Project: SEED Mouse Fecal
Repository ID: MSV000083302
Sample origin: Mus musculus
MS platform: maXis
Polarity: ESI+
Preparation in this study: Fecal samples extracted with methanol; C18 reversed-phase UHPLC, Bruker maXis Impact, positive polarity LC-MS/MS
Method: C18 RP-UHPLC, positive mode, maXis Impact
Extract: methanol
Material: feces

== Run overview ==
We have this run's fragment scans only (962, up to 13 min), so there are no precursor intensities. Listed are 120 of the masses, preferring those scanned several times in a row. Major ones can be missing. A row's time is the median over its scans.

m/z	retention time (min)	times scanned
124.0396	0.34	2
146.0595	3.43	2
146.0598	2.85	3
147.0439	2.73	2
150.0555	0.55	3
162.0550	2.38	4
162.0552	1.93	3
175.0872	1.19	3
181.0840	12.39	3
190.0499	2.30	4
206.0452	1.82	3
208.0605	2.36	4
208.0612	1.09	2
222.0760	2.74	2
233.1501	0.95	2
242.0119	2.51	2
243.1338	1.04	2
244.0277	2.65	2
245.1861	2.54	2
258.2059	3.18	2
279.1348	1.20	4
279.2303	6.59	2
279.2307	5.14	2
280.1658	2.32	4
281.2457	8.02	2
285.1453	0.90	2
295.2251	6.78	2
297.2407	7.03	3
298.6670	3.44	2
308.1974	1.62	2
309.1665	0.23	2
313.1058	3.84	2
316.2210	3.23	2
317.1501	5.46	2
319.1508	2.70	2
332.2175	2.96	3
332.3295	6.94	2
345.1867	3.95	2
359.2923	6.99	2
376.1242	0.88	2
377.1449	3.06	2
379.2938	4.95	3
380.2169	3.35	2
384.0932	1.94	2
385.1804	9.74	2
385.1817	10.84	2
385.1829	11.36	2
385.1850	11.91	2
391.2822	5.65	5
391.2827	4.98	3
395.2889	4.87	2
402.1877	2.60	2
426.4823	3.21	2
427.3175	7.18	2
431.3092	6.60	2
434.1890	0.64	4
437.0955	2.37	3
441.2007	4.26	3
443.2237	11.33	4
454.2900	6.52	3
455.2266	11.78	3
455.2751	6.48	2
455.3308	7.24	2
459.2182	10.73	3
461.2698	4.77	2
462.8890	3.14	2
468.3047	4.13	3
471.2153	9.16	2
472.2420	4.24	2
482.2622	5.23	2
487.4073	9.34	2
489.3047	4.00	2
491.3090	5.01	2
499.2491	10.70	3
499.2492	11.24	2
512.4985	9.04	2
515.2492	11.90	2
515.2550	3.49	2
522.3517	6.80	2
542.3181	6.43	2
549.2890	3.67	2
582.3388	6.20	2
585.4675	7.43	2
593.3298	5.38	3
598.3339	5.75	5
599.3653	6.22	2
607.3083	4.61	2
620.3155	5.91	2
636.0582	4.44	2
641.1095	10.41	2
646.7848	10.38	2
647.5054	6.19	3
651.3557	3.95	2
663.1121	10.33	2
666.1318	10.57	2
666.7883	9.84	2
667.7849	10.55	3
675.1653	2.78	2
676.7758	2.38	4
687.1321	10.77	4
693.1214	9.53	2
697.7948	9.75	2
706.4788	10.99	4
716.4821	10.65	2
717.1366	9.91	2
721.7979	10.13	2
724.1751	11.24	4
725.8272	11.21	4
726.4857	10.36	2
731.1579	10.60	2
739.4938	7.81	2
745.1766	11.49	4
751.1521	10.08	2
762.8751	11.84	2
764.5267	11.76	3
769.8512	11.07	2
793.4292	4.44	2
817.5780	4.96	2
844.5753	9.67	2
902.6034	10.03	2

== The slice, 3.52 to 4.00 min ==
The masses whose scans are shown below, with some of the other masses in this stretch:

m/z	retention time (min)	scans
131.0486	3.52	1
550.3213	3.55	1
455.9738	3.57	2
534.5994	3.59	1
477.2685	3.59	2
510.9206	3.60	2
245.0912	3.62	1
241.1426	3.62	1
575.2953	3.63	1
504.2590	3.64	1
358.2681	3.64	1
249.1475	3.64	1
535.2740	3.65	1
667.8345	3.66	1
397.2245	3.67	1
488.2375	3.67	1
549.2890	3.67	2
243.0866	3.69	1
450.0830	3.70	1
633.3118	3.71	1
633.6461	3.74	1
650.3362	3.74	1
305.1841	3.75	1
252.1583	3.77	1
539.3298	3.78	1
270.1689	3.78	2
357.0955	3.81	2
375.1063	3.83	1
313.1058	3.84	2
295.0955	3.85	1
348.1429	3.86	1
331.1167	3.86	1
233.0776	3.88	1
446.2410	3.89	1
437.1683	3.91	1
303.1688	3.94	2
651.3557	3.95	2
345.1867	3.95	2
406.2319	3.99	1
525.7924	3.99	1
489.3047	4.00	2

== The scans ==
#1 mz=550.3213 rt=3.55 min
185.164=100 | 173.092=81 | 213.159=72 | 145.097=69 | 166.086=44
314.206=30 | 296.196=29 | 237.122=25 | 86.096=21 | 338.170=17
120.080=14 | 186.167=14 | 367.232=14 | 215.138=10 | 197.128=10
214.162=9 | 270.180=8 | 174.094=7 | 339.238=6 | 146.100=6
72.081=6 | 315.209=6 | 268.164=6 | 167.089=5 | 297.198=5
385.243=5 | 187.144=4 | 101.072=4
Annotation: Likely formula C27H43N5O7 ([M+H]+, ion C27H44N5O7+). Likely class: Carboxylic acids and derivatives.
Candidates for C27H43N5O7 [M+H]+, with the chance of each:
CC(C)CC(NC(=O)C(N)C(C)C)C(=O)NC(C(=O)NC(C)C(=O)NC(Cc1ccccc1)C(=O)O)C(C)O (in silico) 0.14
none of these 0.86
Peak formulas, by exact mass:
72.081 C4H10N+
86.096 C5H12N+
101.072 C4H9N2O+
120.080 C8H10N+
145.097 C6H13N2O2+
166.086 C9H12NO2+
173.092 C7H13N2O3+
185.164 C10H21N2O+
187.144 C9H19N2O2+
197.128 C10H17N2O2+
213.159 C11H21N2O2+
215.138 C10H19N2O3+
237.122 C12H17N2O3+
268.164 C13H22N3O3+
270.180 C13H24N3O3+
296.196 C15H26N3O3+
314.206 C15H28N3O4+
338.170 C16H24N3O5+
367.232 C18H31N4O4+ loss of C9H13NO3
385.243 C18H33N4O5+ loss of C9H11NO2

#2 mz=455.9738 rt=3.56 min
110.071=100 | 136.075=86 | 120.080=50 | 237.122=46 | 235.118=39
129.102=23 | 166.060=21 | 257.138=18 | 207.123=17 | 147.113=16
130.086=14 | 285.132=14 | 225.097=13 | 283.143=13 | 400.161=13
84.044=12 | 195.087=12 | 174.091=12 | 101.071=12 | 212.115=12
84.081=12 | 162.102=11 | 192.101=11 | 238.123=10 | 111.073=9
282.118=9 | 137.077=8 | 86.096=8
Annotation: By mass alone: 101.071 C4H9N2O+, 86.096 C5H12N+, 84.081 C5H10N+, 84.044 C4H6NO+.

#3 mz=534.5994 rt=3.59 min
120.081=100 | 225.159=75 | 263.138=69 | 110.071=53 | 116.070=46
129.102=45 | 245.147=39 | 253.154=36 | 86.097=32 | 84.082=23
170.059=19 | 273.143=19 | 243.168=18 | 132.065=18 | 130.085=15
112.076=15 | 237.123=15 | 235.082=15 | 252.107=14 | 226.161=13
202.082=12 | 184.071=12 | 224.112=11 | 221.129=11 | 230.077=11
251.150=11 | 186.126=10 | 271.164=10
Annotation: By mass alone: 132.065 C5H10NO3+, 120.081 C8H10N+, 116.070 C5H10NO2+, 86.097 C5H12N+, 84.082 C5H10N+.

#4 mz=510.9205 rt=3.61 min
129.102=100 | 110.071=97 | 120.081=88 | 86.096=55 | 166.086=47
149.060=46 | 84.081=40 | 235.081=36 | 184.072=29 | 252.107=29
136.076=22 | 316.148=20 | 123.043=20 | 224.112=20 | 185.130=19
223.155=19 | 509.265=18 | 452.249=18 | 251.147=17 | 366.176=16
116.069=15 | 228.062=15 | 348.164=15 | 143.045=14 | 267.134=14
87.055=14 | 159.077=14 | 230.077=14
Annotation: By mass alone: 120.081 C8H10N+, 116.069 C5H10NO2+, 87.055 C3H7N2O+, 86.096 C5H12N+, 84.081 C5H10N+.

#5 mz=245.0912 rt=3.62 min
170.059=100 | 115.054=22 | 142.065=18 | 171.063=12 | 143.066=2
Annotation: Likely formula C13H12N2O3 ([M+H]+, ion C13H13N2O3+). Likely class: Carboxylic acids and derivatives.
Peak formulas, by exact mass:
115.054 C9H7+ loss of C4H6N2O3
142.065 C10H8N+ loss of C3H5NO3
170.059 C11H8NO+ loss of C2H5NO2

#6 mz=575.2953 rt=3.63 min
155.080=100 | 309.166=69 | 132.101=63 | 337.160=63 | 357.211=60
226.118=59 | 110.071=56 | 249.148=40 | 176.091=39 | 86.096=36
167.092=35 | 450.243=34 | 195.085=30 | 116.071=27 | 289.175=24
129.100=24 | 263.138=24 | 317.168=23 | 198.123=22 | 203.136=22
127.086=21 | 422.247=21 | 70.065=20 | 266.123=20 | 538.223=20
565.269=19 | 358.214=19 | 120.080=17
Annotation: Tentative composition C24H43N6O10+. The call may need more than this one scan.
Peak formulas, by exact mass:
70.065 C4H8N+
86.096 C5H12N+
110.071 C5H8N3+
116.071 C5H10NO2+
120.080 C8H10N+
127.086 C6H11N2O+
132.101 C6H14NO2+
155.080 C7H11N2O2+
198.123 C9H16N3O2+
226.118 C10H16N3O3+
249.148 C15H21O3+
263.138 C14H19N2O3+
422.247 C18H36N3O8+ loss of C6H7N3O2
450.243 C19H36N3O9+ loss of C5H7N3O

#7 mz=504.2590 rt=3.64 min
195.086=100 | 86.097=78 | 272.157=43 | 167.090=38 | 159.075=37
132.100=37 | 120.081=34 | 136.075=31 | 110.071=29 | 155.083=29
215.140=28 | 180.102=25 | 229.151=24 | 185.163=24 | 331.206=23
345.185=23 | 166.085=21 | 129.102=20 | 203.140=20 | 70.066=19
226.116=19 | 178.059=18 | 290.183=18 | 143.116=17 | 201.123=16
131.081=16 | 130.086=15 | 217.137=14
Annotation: By mass alone: 120.081 C8H10N+, 86.097 C5H12N+, 70.066 C4H8N+.

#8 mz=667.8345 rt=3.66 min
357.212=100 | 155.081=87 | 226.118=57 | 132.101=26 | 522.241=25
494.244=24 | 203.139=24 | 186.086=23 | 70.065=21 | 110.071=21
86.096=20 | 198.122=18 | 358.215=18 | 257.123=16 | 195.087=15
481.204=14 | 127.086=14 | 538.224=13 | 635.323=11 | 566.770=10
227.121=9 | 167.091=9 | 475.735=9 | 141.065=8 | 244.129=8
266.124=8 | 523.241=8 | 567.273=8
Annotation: By mass alone: 86.096 C5H12N+, 70.065 C4H8N+.

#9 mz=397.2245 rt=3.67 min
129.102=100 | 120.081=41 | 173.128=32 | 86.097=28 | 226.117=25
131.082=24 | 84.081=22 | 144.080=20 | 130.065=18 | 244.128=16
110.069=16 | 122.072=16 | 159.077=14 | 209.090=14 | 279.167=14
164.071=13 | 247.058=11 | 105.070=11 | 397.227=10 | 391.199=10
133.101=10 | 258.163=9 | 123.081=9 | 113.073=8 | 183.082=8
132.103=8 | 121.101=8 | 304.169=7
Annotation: By mass alone: 144.080 C10H10N+, 133.101 C10H13+, 130.065 C9H8N+, 121.101 C9H13+, 120.081 C8H10N+, 105.070 C8H9+, 86.097 C5H12N+, 84.081 C5H10N+.

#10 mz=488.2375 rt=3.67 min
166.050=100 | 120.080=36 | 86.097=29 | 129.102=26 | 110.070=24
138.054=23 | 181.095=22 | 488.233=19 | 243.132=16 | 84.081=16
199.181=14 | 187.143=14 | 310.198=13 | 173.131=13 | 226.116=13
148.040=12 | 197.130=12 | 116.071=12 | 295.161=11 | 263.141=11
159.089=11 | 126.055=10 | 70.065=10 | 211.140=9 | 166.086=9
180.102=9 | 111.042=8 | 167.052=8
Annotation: By mass alone: 116.071 C5H10NO2+, 86.097 C5H12N+, 84.081 C5H10N+, 70.065 C4H8N+.

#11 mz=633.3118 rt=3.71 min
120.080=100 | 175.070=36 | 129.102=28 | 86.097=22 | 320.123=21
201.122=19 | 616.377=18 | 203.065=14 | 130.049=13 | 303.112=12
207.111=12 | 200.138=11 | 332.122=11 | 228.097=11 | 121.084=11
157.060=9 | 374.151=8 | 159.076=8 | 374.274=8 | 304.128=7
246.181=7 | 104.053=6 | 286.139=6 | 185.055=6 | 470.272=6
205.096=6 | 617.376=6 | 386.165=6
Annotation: Tentative composition C31H45N4O10+. This ion alone may not settle the call.
Peak formulas, by exact mass:
86.097 C5H12N+
120.080 C8H10N+
129.102 C6H13N2O+
130.049 C5H8NO3+
157.060 C6H9N2O3+
159.076 C6H11N2O3+
175.070 C6H11N2O4+
185.055 C7H9N2O4+
200.138 C9H18N3O2+
201.122 C9H17N2O3+
203.065 C7H11N2O5+
205.096 C11H13N2O2+
207.111 C11H15N2O2+
228.097 C9H14N3O4+
246.181 C11H24N3O3+
286.139 C12H20N3O5+
304.128 C15H18N3O4+
320.123 C15H18N3O5+
332.122 C16H18N3O5+
374.151 C15H24N3O8+

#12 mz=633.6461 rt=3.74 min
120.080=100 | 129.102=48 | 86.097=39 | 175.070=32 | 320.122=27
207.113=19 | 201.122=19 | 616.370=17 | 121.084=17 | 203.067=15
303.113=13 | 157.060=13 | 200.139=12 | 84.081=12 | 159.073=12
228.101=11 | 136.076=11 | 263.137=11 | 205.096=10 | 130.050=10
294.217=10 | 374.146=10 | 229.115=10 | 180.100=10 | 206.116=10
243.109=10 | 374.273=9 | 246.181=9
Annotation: By mass alone: 130.050 C5H8NO3+, 120.080 C8H10N+, 86.097 C5H12N+, 84.081 C5H10N+.

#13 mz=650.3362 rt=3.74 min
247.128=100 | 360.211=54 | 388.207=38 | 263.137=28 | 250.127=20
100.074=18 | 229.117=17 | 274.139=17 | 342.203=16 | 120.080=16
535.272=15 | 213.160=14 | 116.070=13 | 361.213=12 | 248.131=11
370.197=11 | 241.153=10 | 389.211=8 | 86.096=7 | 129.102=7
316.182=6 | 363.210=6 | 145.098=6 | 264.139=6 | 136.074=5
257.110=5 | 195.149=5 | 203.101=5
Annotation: Likely formula C31H47N5O10 ([M+H]+, ion C31H48N5O10+). Likely class: Carboxylic acids and derivatives.
Peak formulas, by exact mass:
86.096 C5H12N+
100.074 C5H10NO+
116.070 C5H10NO2+
120.080 C8H10N+
129.102 C6H13N2O+
136.074 C8H10NO+
145.098 C6H13N2O2+
195.149 C11H19N2O+
213.160 C11H21N2O2+
229.117 C10H17N2O4+
241.153 C12H21N2O3+
247.128 C10H19N2O5+
263.137 C14H19N2O3+
274.139 C11H20N3O5+
535.272 C26H39N4O8+ loss of C5H9NO2

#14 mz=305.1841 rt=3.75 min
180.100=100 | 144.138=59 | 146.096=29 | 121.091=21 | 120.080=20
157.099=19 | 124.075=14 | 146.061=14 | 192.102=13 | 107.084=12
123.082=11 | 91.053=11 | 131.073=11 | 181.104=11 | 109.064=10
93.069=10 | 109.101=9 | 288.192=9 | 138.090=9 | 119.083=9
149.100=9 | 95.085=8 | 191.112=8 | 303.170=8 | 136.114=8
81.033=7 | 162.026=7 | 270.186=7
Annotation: Tentative composition C17H25N2O3+. A better scan would help confirm this.
Peak formulas, by exact mass:
81.033 C5H5O+
91.053 C7H7+
93.069 C7H9+
95.085 C7H11+
107.084 C8H11+ loss of C9H14N2O3
109.064 C7H9O+ loss of C10H16N2O2
109.101 C8H13+ loss of C9H12N2O3
120.080 C8H10N+ loss of C9H15NO3
124.075 C7H10NO+ loss of C10H15NO2
138.090 C8H12NO+ loss of C9H13NO2
144.138 C8H18NO+ loss of C9H7NO2
146.061 C9H8NO+ loss of C8H17NO2
146.096 C10H12N+ loss of C7H13NO3
157.099 C12H13+ loss of C5H12N2O3
180.100 C10H14NO2+ loss of C7H11NO
192.102 C11H14NO2+ loss of C6H11NO

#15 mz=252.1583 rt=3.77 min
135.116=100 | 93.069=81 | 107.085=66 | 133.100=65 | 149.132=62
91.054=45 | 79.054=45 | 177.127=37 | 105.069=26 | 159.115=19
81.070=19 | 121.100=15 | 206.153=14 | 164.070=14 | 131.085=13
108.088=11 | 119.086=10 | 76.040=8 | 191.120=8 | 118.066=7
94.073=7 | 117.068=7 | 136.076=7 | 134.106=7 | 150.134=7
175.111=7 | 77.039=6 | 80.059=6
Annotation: Ion formula C14H22NO3+; adduct and structure open. Likely class: Carboxylic acids and derivatives.
Peak formulas, by exact mass:
76.040 C2H6NO2+ loss of C12H16O
77.039 C6H5+ loss of C8H17NO3
79.054 C6H7+ loss of C8H15NO3
81.070 C6H9+ loss of C8H13NO3
91.054 C7H7+ loss of C7H15NO3
93.069 C7H9+ loss of C7H13NO3
105.069 C8H9+ loss of C6H13NO3
107.085 C8H11+ loss of C6H11NO3
117.068 C9H9+ loss of C5H13NO3
118.066 C8H8N+ loss of C6H14O3
119.086 C9H11+ loss of C5H11NO3
121.100 C9H13+ loss of C5H9NO3
131.085 C10H11+ loss of C4H11NO3
133.100 C10H13+ loss of C4H9NO3
135.116 C10H15+ loss of C4H7NO3
136.076 C8H10NO+ loss of C6H12O2
149.132 C11H17+ loss of C3H5NO3
159.115 C12H15+ loss of C2H7NO3
164.070 C9H10NO2+ loss of C5H12O
175.111 C12H15O+ loss of C2H7NO2
177.127 C12H17O+ loss of C2H5NO2
206.153 C13H20NO+ loss of CH2O2

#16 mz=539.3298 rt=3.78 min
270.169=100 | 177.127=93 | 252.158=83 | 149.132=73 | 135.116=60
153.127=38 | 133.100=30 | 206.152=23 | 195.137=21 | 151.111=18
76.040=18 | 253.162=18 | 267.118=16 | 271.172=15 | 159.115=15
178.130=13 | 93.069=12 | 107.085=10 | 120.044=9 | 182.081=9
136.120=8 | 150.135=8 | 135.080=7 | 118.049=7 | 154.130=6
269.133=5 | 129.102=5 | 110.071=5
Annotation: Ion formula C28H47N2O8+; adduct and structure open. Likely class: Carboxylic acids and derivatives.
Peak formulas, by exact mass:
76.040 C2H6NO2+
93.069 C7H9+
107.085 C8H11+
118.049 C4H8NO3+
120.044 C7H6NO+
129.102 C6H13N2O+
133.100 C10H13+
135.080 C9H11O+
135.116 C10H15+
149.132 C11H17+
151.111 C10H15O+
153.127 C10H17O+
159.115 C12H15+
177.127 C12H17O+
182.081 C9H12NO3+
195.137 C12H19O2+
206.152 C13H20NO+
252.158 C14H22NO3+
270.169 C14H24NO4+

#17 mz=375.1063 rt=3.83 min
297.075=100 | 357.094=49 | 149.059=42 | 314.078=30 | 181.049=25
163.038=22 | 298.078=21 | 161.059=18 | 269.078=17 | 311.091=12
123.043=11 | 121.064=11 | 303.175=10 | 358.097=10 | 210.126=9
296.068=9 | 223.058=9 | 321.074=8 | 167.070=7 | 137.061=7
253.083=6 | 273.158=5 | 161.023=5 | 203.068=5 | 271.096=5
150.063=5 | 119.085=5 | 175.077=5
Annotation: Likely formula C19H18O8 ([M+H]+, ion C19H19O8+).
Peak formulas, by exact mass:
119.085 C9H11+
121.064 C8H9O+
149.059 C9H9O2+
161.023 C9H5O3+
161.059 C10H9O2+
163.038 C9H7O3+
167.070 C9H11O3+
181.049 C9H9O4+ loss of C10H10O4
203.068 C12H11O3+ loss of C7H8O5
223.058 C11H11O5+ loss of C8H8O3
253.083 C16H13O3+ loss of C3H6O5
269.078 C16H13O4+ loss of C3H6O4
271.096 C16H15O4+ loss of C3H4O4
297.075 C17H13O5+ loss of C2H6O3
311.091 C18H15O5+ loss of CH2O2 + H2O
321.074 C19H13O5+ loss of 3 H2O
357.094 C19H17O7+ loss of H2O

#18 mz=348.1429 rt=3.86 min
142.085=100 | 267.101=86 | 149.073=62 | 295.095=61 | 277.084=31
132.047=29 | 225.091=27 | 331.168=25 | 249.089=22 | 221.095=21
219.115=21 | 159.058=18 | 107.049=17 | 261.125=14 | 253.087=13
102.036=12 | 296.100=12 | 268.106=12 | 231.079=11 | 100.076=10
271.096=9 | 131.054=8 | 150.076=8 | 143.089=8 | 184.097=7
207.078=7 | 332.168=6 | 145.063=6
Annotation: Tentative composition C18H22NO6+. A better scan would help confirm this.
Peak formulas, by exact mass:
107.049 C7H7O+
145.063 C10H9O+
184.097 C9H14NO3+ loss of C9H8O3
207.078 C15H11O+
219.115 C17H15+
221.095 C16H13O+
225.091 C15H13O2+ loss of C3H9NO4
231.079 C17H11O+
249.089 C17H13O2+
253.087 C16H13O3+
267.101 C17H15O3+
271.096 C16H15O4+ loss of C2H7NO2
277.084 C18H13O3+
295.095 C18H15O4+ loss of 2 H2O + NH3

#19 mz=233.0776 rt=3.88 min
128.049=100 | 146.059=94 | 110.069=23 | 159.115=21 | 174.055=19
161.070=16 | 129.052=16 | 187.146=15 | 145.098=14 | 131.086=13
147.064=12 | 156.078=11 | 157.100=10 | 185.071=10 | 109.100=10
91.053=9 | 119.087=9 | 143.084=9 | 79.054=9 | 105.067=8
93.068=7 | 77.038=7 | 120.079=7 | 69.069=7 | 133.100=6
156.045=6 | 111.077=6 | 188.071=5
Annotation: Ion formula C11H14NaO4+; adduct and structure open. This ion alone may not settle the call. Some main peaks are unassigned, so the spectrum may be mixed.

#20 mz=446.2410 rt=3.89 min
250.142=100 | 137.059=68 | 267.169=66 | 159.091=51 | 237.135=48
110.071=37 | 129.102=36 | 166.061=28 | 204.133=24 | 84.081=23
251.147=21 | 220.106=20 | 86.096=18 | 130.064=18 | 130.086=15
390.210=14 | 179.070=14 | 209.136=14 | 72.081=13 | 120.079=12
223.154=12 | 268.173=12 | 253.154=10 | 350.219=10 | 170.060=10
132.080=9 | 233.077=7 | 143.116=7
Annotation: By mass alone: 86.096 C5H12N+, 84.081 C5H10N+, 72.081 C4H10N+.

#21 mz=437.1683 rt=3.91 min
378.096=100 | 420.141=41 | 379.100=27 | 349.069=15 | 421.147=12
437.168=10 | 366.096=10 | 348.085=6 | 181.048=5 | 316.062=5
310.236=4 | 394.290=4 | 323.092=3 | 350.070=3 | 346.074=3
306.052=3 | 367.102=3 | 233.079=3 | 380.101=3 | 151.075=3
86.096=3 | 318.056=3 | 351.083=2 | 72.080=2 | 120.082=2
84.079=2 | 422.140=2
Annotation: Mass differences fit NH3 to 420.141, C3H9N to 378.096. Candidate ion formulas, none certain: C24H25N2O6+, score 0.62; C16H29N4O8S+, score 0.28. If C24H25N2O6+: assigned ions: 420.141 C24H22NO6+, 378.096 C21H16NO6+, 366.096 C20H16NO6+, 349.069 C20H13O6+, 348.085 C20H14NO5+, 181.048 C9H9O4+.

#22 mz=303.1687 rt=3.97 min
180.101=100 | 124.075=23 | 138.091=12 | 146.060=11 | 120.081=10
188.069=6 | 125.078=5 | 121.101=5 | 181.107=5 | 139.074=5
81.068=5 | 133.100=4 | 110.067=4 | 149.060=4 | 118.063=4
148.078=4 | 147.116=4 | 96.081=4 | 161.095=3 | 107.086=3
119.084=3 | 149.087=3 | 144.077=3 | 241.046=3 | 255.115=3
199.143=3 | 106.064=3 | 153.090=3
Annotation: Tentative composition C17H23N2O3+.
Peak formulas, by exact mass:
81.068 C6H9+
120.081 C8H10N+ loss of C9H13NO3
121.101 C9H13+ loss of C8H10N2O3
124.075 C7H10NO+ loss of C10H13NO2
133.100 C10H13+ loss of C7H10N2O3
138.091 C8H12NO+ loss of C9H11NO2
139.074 C8H11O2+ loss of C9H12N2O
146.060 C9H8NO+ loss of C8H15NO2
180.101 C10H14NO2+ loss of C7H9NO
188.069 C11H10NO2+ loss of C6H13NO

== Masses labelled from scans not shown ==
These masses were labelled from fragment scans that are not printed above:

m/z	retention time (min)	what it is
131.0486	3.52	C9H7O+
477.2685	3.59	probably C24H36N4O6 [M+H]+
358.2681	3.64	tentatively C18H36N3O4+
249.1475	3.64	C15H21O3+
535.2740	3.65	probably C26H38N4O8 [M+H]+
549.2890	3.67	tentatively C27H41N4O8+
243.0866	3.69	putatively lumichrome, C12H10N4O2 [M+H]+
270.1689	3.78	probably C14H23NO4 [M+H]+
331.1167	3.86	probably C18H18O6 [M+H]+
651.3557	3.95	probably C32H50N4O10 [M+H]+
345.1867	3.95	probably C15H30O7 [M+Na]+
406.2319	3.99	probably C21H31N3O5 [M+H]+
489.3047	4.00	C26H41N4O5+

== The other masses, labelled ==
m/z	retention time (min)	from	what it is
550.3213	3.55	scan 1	probably C27H43N5O7 [M+H]+
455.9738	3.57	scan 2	no label
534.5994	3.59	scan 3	no label
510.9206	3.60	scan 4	no label
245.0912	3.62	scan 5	probably C13H12N2O3 [M+H]+
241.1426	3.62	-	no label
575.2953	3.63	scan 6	tentatively C24H43N6O10+
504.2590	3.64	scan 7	no label
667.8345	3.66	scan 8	no label
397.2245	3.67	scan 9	no label
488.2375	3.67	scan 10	no label
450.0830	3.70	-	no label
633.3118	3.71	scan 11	tentatively C31H45N4O10+
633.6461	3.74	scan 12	no label
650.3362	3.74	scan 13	probably C31H47N5O10 [M+H]+
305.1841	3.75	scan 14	tentatively C17H25N2O3+
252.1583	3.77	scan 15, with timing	probably [M+H-H2O]+ of the molecule that gives 270.1689 (C14H23NO4)
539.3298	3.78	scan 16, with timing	probably [2M+H]+ of the molecule that gives 270.1689 (C14H23NO4)
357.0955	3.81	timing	probably [M+H-H2O]+ of the molecule that gives 375.1063 (C19H18O8)
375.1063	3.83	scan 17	probably C19H18O8 [M+H]+
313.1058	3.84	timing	probably [M+H-H2O]+ of the molecule that gives 331.1167 (C18H18O6)
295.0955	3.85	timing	probably [M+H-2H2O]+ of the molecule that gives 331.1167 (C18H18O6)
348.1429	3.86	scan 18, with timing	probably [M+NH4]+ of the molecule that gives 331.1167 (C18H18O6)
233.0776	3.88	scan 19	probably C11H14NaO4+ (the spectrum may be mixed)
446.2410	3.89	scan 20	no label
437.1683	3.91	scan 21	no label
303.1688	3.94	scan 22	tentatively C17H23N2O3+
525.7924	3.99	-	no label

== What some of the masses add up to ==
- At 3.78 min, 3 masses probably come from one molecule, C14H23NO4: 270.1689 [M+H]+, 252.1583 [M+H-H2O]+ and 539.3298 [2M+H]+.
- At 3.83 min, 2 masses probably come from one molecule, C19H18O8: 375.1063 [M+H]+ and 357.0955 [M+H-H2O]+.
- At 3.86 min, 4 masses probably come from one molecule, C18H18O6: 331.1167 [M+H]+, 348.1429 [M+NH4]+, 313.1058 [M+H-H2O]+ and 295.0955 [M+H-2H2O]+.